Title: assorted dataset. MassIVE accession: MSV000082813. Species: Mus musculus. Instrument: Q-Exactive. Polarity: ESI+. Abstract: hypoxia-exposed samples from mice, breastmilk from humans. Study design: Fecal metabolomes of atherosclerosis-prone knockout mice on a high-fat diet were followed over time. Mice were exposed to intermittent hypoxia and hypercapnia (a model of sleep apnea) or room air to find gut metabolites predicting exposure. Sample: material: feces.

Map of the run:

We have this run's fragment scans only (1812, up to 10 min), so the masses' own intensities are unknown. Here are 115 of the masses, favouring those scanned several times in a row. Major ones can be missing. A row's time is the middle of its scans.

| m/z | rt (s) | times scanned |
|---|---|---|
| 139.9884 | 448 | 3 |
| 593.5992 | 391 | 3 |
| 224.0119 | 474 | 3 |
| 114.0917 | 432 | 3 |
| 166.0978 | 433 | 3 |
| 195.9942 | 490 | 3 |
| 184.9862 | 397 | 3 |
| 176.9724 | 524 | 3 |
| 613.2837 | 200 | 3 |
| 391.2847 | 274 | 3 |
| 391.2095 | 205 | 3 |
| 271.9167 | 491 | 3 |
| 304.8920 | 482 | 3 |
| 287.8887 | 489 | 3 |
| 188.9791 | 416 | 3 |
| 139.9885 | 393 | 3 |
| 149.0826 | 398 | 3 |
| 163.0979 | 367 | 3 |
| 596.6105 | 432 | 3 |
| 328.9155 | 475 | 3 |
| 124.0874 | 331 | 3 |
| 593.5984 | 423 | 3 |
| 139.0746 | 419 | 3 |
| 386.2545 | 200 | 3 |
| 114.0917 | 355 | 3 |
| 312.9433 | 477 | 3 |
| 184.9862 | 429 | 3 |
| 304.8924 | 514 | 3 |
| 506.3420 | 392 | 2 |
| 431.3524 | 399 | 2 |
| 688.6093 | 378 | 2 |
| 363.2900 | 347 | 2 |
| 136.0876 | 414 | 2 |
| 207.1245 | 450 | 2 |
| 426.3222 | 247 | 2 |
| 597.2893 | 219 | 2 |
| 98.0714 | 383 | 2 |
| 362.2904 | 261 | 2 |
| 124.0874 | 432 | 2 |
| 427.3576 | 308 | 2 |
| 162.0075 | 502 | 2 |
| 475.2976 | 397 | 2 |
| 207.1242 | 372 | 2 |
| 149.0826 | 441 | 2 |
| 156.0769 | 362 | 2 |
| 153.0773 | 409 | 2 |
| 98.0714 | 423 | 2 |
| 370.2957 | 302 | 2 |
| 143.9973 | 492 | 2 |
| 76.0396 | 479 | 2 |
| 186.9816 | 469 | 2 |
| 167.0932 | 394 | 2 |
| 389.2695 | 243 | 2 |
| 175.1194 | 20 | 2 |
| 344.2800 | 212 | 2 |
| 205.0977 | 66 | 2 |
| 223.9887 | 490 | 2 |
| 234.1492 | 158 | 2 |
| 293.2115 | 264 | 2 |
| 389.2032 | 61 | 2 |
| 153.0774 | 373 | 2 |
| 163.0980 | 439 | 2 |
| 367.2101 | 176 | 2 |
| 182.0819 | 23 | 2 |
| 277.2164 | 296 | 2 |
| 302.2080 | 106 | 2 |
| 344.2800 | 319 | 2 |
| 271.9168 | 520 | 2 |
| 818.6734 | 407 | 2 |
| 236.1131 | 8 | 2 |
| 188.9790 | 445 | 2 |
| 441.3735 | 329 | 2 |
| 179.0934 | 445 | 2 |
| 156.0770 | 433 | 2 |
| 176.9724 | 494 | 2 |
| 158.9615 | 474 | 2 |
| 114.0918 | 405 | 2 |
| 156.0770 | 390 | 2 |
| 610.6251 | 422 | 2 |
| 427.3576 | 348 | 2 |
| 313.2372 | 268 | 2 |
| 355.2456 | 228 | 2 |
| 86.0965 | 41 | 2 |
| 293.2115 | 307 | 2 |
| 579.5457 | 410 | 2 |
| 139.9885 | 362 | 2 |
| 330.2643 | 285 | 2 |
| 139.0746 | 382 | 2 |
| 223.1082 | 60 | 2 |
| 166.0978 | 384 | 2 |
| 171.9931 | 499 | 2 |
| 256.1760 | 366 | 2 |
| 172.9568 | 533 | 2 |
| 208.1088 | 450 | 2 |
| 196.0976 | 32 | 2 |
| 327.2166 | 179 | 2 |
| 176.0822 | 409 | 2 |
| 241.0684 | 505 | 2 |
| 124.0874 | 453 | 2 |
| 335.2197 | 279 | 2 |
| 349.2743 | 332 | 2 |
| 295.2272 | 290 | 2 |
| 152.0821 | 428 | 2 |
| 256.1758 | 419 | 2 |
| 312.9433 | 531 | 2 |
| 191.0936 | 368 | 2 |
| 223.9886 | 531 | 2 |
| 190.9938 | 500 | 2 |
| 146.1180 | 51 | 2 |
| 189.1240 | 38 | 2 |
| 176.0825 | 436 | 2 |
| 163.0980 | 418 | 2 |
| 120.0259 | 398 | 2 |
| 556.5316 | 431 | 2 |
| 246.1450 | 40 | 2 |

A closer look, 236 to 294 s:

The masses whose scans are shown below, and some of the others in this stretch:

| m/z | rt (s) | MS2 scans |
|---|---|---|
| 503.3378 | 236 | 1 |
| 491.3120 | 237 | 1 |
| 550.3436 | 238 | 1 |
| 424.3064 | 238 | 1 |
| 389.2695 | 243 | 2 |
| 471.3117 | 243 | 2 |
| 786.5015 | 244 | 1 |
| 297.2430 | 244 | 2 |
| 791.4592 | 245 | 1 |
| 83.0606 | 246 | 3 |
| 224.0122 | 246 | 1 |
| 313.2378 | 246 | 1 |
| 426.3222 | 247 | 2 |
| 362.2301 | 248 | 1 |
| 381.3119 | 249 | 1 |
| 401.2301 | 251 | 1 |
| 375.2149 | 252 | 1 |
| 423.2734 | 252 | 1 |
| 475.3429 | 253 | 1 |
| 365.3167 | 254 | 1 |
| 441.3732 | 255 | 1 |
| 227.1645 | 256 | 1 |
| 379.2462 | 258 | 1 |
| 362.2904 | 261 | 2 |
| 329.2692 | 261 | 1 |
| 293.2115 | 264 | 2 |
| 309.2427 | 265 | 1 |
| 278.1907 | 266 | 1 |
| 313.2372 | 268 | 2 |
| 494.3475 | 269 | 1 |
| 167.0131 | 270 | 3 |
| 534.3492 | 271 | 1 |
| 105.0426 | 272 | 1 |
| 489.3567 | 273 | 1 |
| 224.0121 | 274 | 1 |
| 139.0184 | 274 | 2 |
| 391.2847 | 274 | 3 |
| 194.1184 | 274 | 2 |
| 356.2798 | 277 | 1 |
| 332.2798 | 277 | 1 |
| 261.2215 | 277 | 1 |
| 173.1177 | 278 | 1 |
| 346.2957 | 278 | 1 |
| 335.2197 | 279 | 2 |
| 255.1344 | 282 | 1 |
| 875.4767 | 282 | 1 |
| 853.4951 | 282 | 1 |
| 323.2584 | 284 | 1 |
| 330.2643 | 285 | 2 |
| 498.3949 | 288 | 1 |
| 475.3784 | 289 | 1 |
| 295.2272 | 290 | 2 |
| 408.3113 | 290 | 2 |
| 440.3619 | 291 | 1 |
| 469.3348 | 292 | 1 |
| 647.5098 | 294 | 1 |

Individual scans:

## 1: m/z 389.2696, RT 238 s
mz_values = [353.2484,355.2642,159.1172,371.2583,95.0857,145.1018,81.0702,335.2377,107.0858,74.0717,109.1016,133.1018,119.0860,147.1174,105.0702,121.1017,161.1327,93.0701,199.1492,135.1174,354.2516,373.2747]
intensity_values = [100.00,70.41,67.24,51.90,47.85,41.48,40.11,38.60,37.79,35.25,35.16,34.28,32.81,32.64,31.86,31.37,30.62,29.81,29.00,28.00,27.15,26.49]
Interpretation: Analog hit: cholic acid | CC(CCC(=O)O)C1CCC2C3C(O)CC4CC(O)CCC4(C)C3CC(O)C12C | [M+H-H2O]+ | delta -2.0157 | -H2. That gives C24H37O4+. Treat the relationship as a lead only.
Peak formulas, by exact mass: 81.0702 C6H9+ | 93.0701 C7H9+ | 95.0857 C7H11+ | 105.0702 C8H9+ | 107.0858 C8H11+ | 109.1016 C8H13+ | 119.0860 C9H11+ | 133.1018 C10H13+ | 135.1174 C10H15+ | 145.1018 C11H13+ | 147.1174 C11H15+ | 159.1172 C12H15+ | 161.1327 C12H17+ | 199.1492 C15H19+ loss of C9H18O4 | 335.2377 C24H31O+ loss of 3 H2O | 353.2484 C24H33O2+ loss of 2 H2O | 371.2583 C24H35O3+ loss of H2O

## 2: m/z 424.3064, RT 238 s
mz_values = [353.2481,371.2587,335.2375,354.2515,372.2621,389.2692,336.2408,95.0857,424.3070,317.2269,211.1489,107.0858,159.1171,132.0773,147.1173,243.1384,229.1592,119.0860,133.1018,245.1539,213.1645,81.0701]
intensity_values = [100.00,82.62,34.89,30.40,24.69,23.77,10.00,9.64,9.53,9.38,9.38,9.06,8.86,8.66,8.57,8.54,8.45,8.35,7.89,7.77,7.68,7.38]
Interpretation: Likely 3-Dehydrocholic acid, CC(CCC(=O)O)C1CCC2C3C(O)CC4CC(=O)CCC4(C)C3CC(O)C12C or a close isomer (C24H38O5, [M+NH4]+). (p = 0.84). Likely class: Steroids and steroid derivatives.
Peak formulas, by exact mass: 81.0701 C6H9+ | 95.0857 C7H11+ | 107.0858 C8H11+ | 119.0860 C9H11+ | 133.1018 C10H13+ | 147.1173 C11H15+ | 159.1171 C12H15+ | 211.1489 C16H19+ | 213.1645 C16H21+ | 229.1592 C16H21O+ | 335.2375 C24H31O+ | 353.2481 C24H33O2+ | 371.2587 C24H35O3+ loss of 2 H2O + NH3 | 389.2692 C24H37O4+ loss of H2O + NH3 | 424.3070 C24H42NO5+ precursor
Ranked candidates for C24H38O5 [M+NH4]+: 3-Dehydrocholic acid, CC(CCC(=O)O)C1CCC2C3C(O)CC4CC(=O)CCC4(C)C3CC(O)C12C, p=0.38 | not listed, p=0.62

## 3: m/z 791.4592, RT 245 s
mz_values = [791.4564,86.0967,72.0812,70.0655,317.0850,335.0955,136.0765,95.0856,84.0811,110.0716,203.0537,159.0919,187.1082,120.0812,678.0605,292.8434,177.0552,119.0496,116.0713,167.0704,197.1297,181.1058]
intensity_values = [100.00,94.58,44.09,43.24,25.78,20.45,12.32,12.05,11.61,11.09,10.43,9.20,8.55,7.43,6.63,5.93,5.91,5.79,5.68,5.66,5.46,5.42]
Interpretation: Small ions: 159.0919 C10H11N2+, 136.0765 C8H10NO+, 120.0812 C8H10N+, 116.0713 C5H10NO2+, 110.0716 C5H8N3+, 95.0856 C7H11+, 86.0967 C5H12N+, 84.0811 C5H10N+, 72.0812 C4H10N+, 70.0655 C4H8N+. Commonly read as 86.0967 (leucine or isoleucine immonium), 70.0655 (proline immonium), though other structures fit. No formula scored well. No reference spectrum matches.

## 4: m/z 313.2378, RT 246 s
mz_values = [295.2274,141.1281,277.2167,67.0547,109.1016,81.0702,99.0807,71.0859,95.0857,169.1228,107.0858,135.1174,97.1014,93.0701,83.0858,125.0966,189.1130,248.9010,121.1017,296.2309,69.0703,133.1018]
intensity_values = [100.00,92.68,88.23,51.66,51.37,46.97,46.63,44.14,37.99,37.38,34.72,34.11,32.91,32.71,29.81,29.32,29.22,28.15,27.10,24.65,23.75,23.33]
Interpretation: The ion is C18H33O4+. (p = 1.00).
Peak formulas, by exact mass: 67.0547 C5H7+ | 69.0703 C5H9+ | 71.0859 C5H11+ | 81.0702 C6H9+ | 83.0858 C6H11+ | 93.0701 C7H9+ | 95.0857 C7H11+ | 97.1014 C7H13+ | 99.0807 C6H11O+ | 107.0858 C8H11+ | 109.1016 C8H13+ | 125.0966 C8H13O+ loss of C10H20O3 | 133.1018 C10H13+ | 135.1174 C10H15+ loss of C8H18O4 | 141.1281 C9H17O+ loss of C9H16O3 | 169.1228 C10H17O2+ loss of C8H16O2 | 189.1130 C9H17O4+ loss of C9H16 | 277.2167 C18H29O2+ loss of 2 H2O | 295.2274 C18H31O3+ loss of H2O

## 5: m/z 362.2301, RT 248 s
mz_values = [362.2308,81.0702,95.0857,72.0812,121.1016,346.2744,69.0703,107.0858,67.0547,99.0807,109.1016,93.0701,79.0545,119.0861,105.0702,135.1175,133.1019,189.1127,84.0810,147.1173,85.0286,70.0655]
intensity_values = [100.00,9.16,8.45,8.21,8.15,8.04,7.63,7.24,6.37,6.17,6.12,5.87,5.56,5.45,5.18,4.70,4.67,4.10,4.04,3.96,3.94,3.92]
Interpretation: Ion C19H33NNaO4+, likely [M+Na]+ of C19H33NO4; structure open. Another ion of the same compound would help confirm this. (p = 0.84).
Peak formulas, by exact mass: 67.0547 C5H7+ | 69.0703 C5H9+ | 70.0655 C4H8N+ | 72.0812 C4H10N+ | 79.0545 C6H7+ | 81.0702 C6H9+ | 84.0810 C5H10N+ | 85.0286 C4H5O2+ | 93.0701 C7H9+ | 95.0857 C7H11+ | 99.0807 C6H11O+ | 105.0702 C8H9+ | 107.0858 C8H11+ | 109.1016 C8H13+ | 119.0861 C9H11+ | 133.1019 C10H13+ | 135.1175 C10H15+ | 147.1173 C11H15+ | 189.1127 C9H17O4+ loss of C10H16NNa | 362.2308 C19H33NNaO4+ precursor

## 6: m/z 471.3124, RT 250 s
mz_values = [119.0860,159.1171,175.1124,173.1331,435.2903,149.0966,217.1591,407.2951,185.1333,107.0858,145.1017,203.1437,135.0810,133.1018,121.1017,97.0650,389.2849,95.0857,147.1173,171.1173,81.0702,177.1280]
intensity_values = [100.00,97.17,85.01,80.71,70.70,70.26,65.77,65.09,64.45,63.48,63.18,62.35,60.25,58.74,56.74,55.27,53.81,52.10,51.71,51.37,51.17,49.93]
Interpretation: Ion C29H43O5+, likely [M+H]+ of C29H42O5; structure open. (p = 0.90).
Peak formulas, by exact mass: 81.0702 C6H9+ | 95.0857 C7H11+ | 97.0650 C6H9O+ | 107.0858 C8H11+ | 119.0860 C9H11+ | 133.1018 C10H13+ | 135.0810 C9H11O+ | 145.1017 C11H13+ | 147.1173 C11H15+ | 149.0966 C10H13O+ | 159.1171 C12H15+ | 171.1173 C13H15+ | 173.1331 C13H17+ | 175.1124 C12H15O+ | 177.1280 C12H17O+ | 185.1333 C14H17+ | 203.1437 C14H19O+ | 217.1591 C15H21O+ | 389.2849 C28H37O+ | 407.2951 C28H39O2+ loss of CH2O2 + H2O | 435.2903 C29H39O3+ loss of 2 H2O

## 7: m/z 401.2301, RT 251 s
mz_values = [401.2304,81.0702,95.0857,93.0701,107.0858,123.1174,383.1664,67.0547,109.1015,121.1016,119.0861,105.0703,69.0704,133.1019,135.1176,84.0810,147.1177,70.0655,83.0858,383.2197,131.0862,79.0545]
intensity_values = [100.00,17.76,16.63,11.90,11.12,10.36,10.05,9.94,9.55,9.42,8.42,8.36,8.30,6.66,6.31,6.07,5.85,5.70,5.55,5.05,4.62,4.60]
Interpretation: Losses from the precursor: H2O to 383.2197. Small ions: 147.1177 C11H15+, 135.1176 C10H15+, 133.1019 C10H13+, 131.0862 C10H11+, 123.1174 C9H15+, 119.0861 C9H11+, 109.1015 C8H13+, 107.0858 C8H11+, 105.0703 C8H9+, 95.0857 C7H11+, 93.0701 C7H9+, 84.0810 C5H10N+, 83.0858 C6H11+, 81.0702 C6H9+, 79.0545 C6H7+, 70.0655 C4H8N+, 69.0704 C5H9+, 67.0547 C5H7+. Commonly read as 84.0810 (lysine or pipecolate immonium), 70.0655 (proline immonium), though other structures fit. Tentative formulas, best first: C19H33N2O7+ 0.10. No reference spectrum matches.

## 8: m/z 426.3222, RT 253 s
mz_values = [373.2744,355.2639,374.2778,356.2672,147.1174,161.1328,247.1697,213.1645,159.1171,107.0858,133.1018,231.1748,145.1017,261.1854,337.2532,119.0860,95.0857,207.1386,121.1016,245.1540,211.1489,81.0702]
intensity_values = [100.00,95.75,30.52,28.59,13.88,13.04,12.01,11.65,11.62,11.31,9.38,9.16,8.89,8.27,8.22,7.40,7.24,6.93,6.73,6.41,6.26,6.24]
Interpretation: Level 2: cholic acid | C24H40O5 | [M+NH4]+ | CC(CCC(=O)O)C1CCC2C3C(O)CC4CC(O)CCC4(C)C3CC(O)C12C. Class: Lipids and lipid-like molecules > Steroids and steroid derivatives.
Peak formulas, by exact mass: 81.0702 C6H9+ | 95.0857 C7H11+ | 107.0858 C8H11+ | 119.0860 C9H11+ | 133.1018 C10H13+ | 145.1017 C11H13+ | 147.1174 C11H15+ | 159.1171 C12H15+ | 161.1328 C12H17+ | 213.1645 C16H21+ | 337.2532 C24H33O+ | 355.2639 C24H35O2+ | 373.2744 C24H37O3+ loss of 2 H2O + NH3

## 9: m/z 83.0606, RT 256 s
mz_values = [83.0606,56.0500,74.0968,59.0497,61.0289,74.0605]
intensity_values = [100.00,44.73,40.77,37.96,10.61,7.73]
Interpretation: [M+H]+ of C4H6N2; best candidate, uncertain: Fomepizole, Cc1cn[nH]c1.

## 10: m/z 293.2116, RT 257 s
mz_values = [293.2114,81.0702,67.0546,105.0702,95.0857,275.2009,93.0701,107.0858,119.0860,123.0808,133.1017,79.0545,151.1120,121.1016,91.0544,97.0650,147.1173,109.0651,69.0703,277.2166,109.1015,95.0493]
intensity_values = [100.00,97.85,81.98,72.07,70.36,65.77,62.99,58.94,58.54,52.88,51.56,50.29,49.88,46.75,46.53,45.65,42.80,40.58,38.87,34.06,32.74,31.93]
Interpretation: The ion is C18H29O3+. (p = 1.00). Likely class: Fatty Acyls.
Peak formulas, by exact mass: 67.0546 C5H7+ | 69.0703 C5H9+ | 79.0545 C6H7+ | 81.0702 C6H9+ | 91.0544 C7H7+ | 93.0701 C7H9+ | 95.0493 C6H7O+ loss of C12H22O2 | 95.0857 C7H11+ loss of C11H18O3 | 97.0650 C6H9O+ loss of C12H20O2 | 105.0702 C8H9+ loss of C10H20O3 | 107.0858 C8H11+ loss of C10H18O3 | 109.0651 C7H9O+ loss of C11H20O2 | 109.1015 C8H13+ loss of C10H16O3 | 119.0860 C9H11+ loss of C9H18O3 | 123.0808 C8H11O+ loss of C10H18O2 | 133.1017 C10H13+ loss of C8H16O3 | 147.1173 C11H15+ loss of C7H14O3 | 151.1120 C10H15O+ loss of C8H14O2 | 275.2009 C18H27O2+ loss of H2O | 293.2114 C18H29O3+ precursor

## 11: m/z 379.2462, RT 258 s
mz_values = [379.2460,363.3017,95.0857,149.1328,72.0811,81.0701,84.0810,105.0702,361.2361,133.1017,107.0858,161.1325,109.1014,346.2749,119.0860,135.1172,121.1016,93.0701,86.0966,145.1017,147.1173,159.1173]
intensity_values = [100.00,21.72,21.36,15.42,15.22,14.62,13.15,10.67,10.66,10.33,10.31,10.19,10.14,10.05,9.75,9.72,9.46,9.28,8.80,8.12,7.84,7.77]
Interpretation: Losses from the precursor: H2O to 361.2361. Small ions: 161.1325 C12H17+, 159.1173 C12H15+, 149.1328 C11H17+, 147.1173 C11H15+, 145.1017 C11H13+, 135.1172 C10H15+, 133.1017 C10H13+, 119.0860 C9H11+, 109.1014 C8H13+, 107.0858 C8H11+, 105.0702 C8H9+, 95.0857 C7H11+, 93.0701 C7H9+, 86.0966 C5H12N+, 84.0810 C5H10N+, 81.0701 C6H9+, 72.0811 C4H10N+. Commonly read as 86.0966 (leucine or isoleucine immonium), 84.0810 (lysine or pipecolate immonium), though other structures fit. No formula scored well. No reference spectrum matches.

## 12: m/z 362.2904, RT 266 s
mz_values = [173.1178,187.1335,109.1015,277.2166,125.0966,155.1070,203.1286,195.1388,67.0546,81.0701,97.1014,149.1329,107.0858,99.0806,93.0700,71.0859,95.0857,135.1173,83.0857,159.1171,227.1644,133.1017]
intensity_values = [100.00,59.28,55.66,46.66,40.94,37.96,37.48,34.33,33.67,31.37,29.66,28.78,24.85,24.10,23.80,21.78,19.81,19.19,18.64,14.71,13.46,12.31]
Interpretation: Ion C19H40NO5+, likely [M+NH4]+ of C19H36O5; structure open. (p = 0.98). Likely class: Fatty Acyls.
Peak formulas, by exact mass: 67.0546 C5H7+ | 71.0859 C5H11+ | 81.0701 C6H9+ | 83.0857 C6H11+ | 93.0700 C7H9+ | 95.0857 C7H11+ | 97.1014 C7H13+ | 99.0806 C6H11O+ | 107.0858 C8H11+ | 109.1015 C8H13+ | 125.0966 C8H13O+ | 133.1017 C10H13+ | 135.1173 C10H15+ | 149.1329 C11H17+ | 155.1070 C9H15O2+ | 159.1171 C12H15+ | 173.1178 C9H17O3+ loss of C10H23NO2 | 187.1335 C10H19O3+ loss of C9H21NO2 | 195.1388 C12H19O2+ | 203.1286 C10H19O4+ loss of C9H21NO | 277.2166 C18H29O2+

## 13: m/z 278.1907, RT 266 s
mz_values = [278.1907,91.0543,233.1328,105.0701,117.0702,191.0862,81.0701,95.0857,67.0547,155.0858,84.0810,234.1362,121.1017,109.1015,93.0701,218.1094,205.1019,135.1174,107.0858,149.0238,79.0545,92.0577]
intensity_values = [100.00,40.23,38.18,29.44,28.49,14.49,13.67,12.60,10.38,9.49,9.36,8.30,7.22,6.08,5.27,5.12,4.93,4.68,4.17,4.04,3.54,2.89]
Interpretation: Level 3: C20H23N | [M+H]+ | Amitriptyline or isomer | c1cccc2c1CCc1ccccc1C2=CCCN(C)C. Belongs to Dibenzocycloheptenes.
Peak formulas, by exact mass: 84.0810 C5H10N+ loss of C15H14 | 91.0543 C7H7+ loss of C13H17N | 105.0701 C8H9+ loss of C12H15N | 117.0702 C9H9+ loss of C11H15N | 155.0858 C12H11+ loss of C8H13N | 191.0862 C15H11+ loss of C5H13N | 205.1019 C16H13+ loss of C4H11N | 218.1094 C17H14+• | 233.1328 C18H17+ loss of C2H7N | 278.1907 C20H24N+ precursor

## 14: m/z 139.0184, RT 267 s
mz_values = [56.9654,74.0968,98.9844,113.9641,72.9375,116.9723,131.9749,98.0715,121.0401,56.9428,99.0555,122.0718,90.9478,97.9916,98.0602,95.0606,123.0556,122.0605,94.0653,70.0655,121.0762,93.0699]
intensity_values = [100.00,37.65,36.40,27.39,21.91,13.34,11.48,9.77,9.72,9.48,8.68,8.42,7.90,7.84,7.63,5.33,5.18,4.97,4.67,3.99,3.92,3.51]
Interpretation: No formula scored well. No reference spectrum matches.

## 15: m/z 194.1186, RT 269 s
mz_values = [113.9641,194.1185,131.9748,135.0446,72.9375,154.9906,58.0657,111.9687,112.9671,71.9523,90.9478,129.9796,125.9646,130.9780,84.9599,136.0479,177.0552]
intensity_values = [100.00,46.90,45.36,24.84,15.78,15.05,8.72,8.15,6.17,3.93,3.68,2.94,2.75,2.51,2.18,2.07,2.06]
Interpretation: Ion formula probably C11H16NO2+. This scan alone may not settle the call. Some main peaks are unassigned, so the spectrum may be mixed.

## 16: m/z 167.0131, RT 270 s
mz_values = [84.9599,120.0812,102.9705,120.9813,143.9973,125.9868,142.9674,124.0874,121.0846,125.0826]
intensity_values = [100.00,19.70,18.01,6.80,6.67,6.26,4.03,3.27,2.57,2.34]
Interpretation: Probably not a sample metabolite as such: calcium adduct ion, CaC5H7N2O2+. (p = 0.86)

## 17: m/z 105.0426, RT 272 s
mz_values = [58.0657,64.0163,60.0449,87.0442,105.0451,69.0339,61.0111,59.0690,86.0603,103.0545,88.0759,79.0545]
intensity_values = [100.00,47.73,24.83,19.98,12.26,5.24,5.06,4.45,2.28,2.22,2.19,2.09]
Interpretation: The ion is C4H6N2Na+. Another ion of the same compound would help confirm this. Some main peaks are unassigned, so the spectrum may be mixed.

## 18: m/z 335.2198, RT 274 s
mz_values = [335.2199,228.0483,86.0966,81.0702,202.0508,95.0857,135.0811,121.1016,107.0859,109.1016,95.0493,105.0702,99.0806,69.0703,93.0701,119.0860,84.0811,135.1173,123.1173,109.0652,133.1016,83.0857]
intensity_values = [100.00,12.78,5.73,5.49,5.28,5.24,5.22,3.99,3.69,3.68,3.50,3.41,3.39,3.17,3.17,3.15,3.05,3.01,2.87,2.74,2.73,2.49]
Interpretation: Small ions: 135.1173 C10H15+, 135.0811 C9H11O+, 133.1016 C10H13+, 123.1173 C9H15+, 119.0860 C9H11+, 109.1016 C8H13+, 109.0652 C7H9O+, 107.0859 C8H11+, 105.0702 C8H9+, 99.0806 C6H11O+, 95.0857 C7H11+, 95.0493 C6H7O+, 93.0701 C7H9+, 86.0966 C5H12N+, 84.0811 C5H10N+, 83.0857 C6H11+, 81.0702 C6H9+, 69.0703 C5H9+. Commonly read as 86.0966 (leucine or isoleucine immonium), 84.0811 (lysine or pipecolate immonium), though other structures fit. No formula scored well. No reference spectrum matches.

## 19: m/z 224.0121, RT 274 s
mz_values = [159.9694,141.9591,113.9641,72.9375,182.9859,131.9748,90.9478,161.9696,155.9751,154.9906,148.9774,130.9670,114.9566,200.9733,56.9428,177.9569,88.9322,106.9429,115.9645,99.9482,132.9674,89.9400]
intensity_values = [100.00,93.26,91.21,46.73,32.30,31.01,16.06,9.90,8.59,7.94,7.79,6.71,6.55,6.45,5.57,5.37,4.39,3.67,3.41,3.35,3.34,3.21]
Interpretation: Reads as inorganic or metal-containing ion. (p = 0.80)

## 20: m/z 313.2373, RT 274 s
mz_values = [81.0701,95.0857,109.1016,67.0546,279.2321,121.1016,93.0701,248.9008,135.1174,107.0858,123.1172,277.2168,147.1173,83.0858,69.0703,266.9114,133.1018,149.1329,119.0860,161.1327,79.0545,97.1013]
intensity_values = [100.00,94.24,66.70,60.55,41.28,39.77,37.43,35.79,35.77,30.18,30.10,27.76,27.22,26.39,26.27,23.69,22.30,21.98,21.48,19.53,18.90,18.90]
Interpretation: The ion is C18H33O4+. (p = 1.00).
Peak formulas, by exact mass: 67.0546 C5H7+ | 69.0703 C5H9+ | 79.0545 C6H7+ | 81.0701 C6H9+ | 83.0858 C6H11+ | 93.0701 C7H9+ | 95.0857 C7H11+ | 97.1013 C7H13+ | 107.0858 C8H11+ | 109.1016 C8H13+ | 119.0860 C9H11+ | 123.1172 C9H15+ loss of C9H18O4 | 133.1018 C10H13+ | 135.1174 C10H15+ loss of C8H18O4 | 147.1173 C11H15+ | 149.1329 C11H17+ loss of C7H16O4 | 161.1327 C12H17+ | 277.2168 C18H29O2+ loss of 2 H2O

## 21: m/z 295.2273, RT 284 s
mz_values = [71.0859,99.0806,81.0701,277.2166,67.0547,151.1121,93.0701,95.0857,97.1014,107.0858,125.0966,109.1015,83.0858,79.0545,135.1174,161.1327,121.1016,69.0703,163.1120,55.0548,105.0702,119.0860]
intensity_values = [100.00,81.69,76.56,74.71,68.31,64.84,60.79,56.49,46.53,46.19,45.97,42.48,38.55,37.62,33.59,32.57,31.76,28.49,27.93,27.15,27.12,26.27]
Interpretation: The ion is C18H31O3+. (p = 1.00).
Peak formulas, by exact mass: 55.0548 C4H7+ | 67.0547 C5H7+ | 69.0703 C5H9+ | 71.0859 C5H11+ | 79.0545 C6H7+ | 81.0701 C6H9+ | 83.0858 C6H11+ | 93.0701 C7H9+ | 95.0857 C7H11+ | 97.1014 C7H13+ loss of C11H18O3 | 99.0806 C6H11O+ loss of C12H20O2 | 105.0702 C8H9+ loss of C10H22O3 | 107.0858 C8H11+ loss of C10H20O3 | 109.1015 C8H13+ loss of C10H18O3 | 119.0860 C9H11+ loss of C9H20O3 | 125.0966 C8H13O+ loss of C10H18O2 | 135.1174 C10H15+ loss of C8H16O3 | 151.1121 C10H15O+ loss of C8H16O2 | 161.1327 C12H17+ loss of C6H14O3 | 163.1120 C11H15O+ loss of C7H16O2 | 277.2166 C18H29O2+ loss of H2O

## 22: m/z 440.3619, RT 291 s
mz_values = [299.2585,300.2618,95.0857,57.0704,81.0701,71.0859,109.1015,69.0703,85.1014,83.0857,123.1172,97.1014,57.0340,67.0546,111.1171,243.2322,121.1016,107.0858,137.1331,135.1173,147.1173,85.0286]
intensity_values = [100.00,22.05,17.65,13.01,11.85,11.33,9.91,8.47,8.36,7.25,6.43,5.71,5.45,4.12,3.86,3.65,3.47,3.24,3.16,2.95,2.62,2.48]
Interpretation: Small ions: 123.1172 C9H15+, 109.1015 C8H13+, 97.1014 C7H13+, 95.0857 C7H11+, 85.1014 C6H13+, 83.0857 C6H11+, 81.0701 C6H9+, 71.0859 C5H11+, 69.0703 C5H9+, 57.0704 C4H9+, 57.0340 C3H5O+. No formula scored well. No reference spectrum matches.

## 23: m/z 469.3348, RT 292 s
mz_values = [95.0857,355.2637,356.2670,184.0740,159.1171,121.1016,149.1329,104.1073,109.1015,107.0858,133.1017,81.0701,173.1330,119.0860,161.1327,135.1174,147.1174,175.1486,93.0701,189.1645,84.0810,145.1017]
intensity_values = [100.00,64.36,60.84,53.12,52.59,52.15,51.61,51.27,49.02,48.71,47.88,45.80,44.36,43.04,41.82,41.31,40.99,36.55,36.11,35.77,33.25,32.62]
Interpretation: Small ions: 173.1330 C13H17+, 161.1327 C12H17+, 159.1171 C12H15+, 149.1329 C11H17+, 147.1174 C11H15+, 145.1017 C11H13+, 135.1174 C10H15+, 133.1017 C10H13+, 119.0860 C9H11+, 109.1015 C8H13+, 107.0858 C8H11+, 104.1073 C5H14NO+, 95.0857 C7H11+, 93.0701 C7H9+, 84.0810 C5H10N+, 81.0701 C6H9+. Commonly read as 104.1073 (choline), 84.0810 (lysine or pipecolate immonium), though other structures fit. No formula scored well. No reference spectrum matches.

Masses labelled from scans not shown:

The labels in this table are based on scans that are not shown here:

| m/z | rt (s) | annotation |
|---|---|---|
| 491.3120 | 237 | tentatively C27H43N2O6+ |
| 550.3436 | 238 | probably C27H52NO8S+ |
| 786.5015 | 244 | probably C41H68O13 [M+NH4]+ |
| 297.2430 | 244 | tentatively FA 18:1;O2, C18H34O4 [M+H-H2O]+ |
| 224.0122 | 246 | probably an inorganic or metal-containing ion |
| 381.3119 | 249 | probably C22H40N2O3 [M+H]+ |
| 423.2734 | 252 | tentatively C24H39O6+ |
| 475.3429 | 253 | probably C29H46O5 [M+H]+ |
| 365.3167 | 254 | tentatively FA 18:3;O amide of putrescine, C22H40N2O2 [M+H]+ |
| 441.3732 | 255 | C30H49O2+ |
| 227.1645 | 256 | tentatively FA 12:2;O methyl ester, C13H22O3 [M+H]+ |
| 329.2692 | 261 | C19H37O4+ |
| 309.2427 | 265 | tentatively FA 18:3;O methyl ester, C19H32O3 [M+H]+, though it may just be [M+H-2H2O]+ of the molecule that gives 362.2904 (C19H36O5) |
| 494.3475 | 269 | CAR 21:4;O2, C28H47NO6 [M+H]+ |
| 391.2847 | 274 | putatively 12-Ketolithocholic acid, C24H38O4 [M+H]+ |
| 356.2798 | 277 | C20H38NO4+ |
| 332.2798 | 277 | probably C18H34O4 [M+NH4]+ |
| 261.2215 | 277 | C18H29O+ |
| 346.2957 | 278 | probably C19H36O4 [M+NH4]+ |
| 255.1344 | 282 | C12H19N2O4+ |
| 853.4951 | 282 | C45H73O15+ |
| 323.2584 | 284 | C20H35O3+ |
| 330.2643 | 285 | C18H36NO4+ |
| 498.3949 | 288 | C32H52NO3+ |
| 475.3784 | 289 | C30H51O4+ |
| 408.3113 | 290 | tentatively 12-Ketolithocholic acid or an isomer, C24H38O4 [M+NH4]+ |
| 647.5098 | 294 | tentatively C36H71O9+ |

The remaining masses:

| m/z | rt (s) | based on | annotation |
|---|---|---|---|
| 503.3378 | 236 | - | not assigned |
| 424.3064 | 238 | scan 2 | likely 3-Dehydrocholic acid or an isomer, C24H38O5 [M+NH4]+ |
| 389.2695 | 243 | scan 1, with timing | probably [M+H-H2O]+ of the molecule that gives 424.3064 (likely 3-Dehydrocholic acid or an isomer) |
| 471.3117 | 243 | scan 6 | probably C29H42O5 [M+H]+ |
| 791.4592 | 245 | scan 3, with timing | probably [M+Na]+ of the molecule that gives 786.5015 (C41H68O13) |
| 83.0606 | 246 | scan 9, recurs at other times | tentatively Fomepizole, C4H6N2 [M+H]+ (perhaps background, or a peak's tail) |
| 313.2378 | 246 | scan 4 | C18H33O4+ |
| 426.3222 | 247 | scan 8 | putatively cholic acid, C24H40O5 [M+NH4]+ |
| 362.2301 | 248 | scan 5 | probably C19H33NO4 [M+Na]+ |
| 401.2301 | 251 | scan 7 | not assigned |
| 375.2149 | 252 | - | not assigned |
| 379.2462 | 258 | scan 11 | not assigned |
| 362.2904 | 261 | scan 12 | probably C19H36O5 [M+NH4]+ |
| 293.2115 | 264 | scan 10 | C18H29O3+ |
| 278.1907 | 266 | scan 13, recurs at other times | tentatively Amitriptyline or an isomer, C20H23N [M+H]+ (perhaps background, or a peak's tail) |
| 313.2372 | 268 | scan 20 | C18H33O4+ |
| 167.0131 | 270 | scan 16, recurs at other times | probably a calcium adduct ion (perhaps background, or a peak's tail) |
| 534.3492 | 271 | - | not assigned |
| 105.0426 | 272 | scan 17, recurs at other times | probably C4H6N2Na+ (the spectrum may be mixed) (perhaps background, or a peak's tail) |
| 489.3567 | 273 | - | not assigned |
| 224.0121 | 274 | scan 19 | probably an inorganic or metal-containing ion |
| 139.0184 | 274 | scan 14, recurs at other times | not assigned (perhaps background, or a peak's tail) |
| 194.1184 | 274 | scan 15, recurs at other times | tentatively C11H16NO2+ (the spectrum may be mixed) (perhaps background, or a peak's tail) |
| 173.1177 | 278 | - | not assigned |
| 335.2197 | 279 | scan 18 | not assigned |
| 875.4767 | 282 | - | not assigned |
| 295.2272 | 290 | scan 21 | C18H31O3+ |
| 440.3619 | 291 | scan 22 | not assigned |
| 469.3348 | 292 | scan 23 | not assigned |

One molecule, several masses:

- At 238 s, 2 masses probably come from one molecule, likely 3-Dehydrocholic acid or an isomer (C24H38O5): 424.3064 [M+NH4]+ and 389.2695 [M+H-H2O]+.
- At 244 s, 2 masses probably come from one molecule, C41H68O13: 786.5015 [M+NH4]+ and 791.4592 [M+Na]+.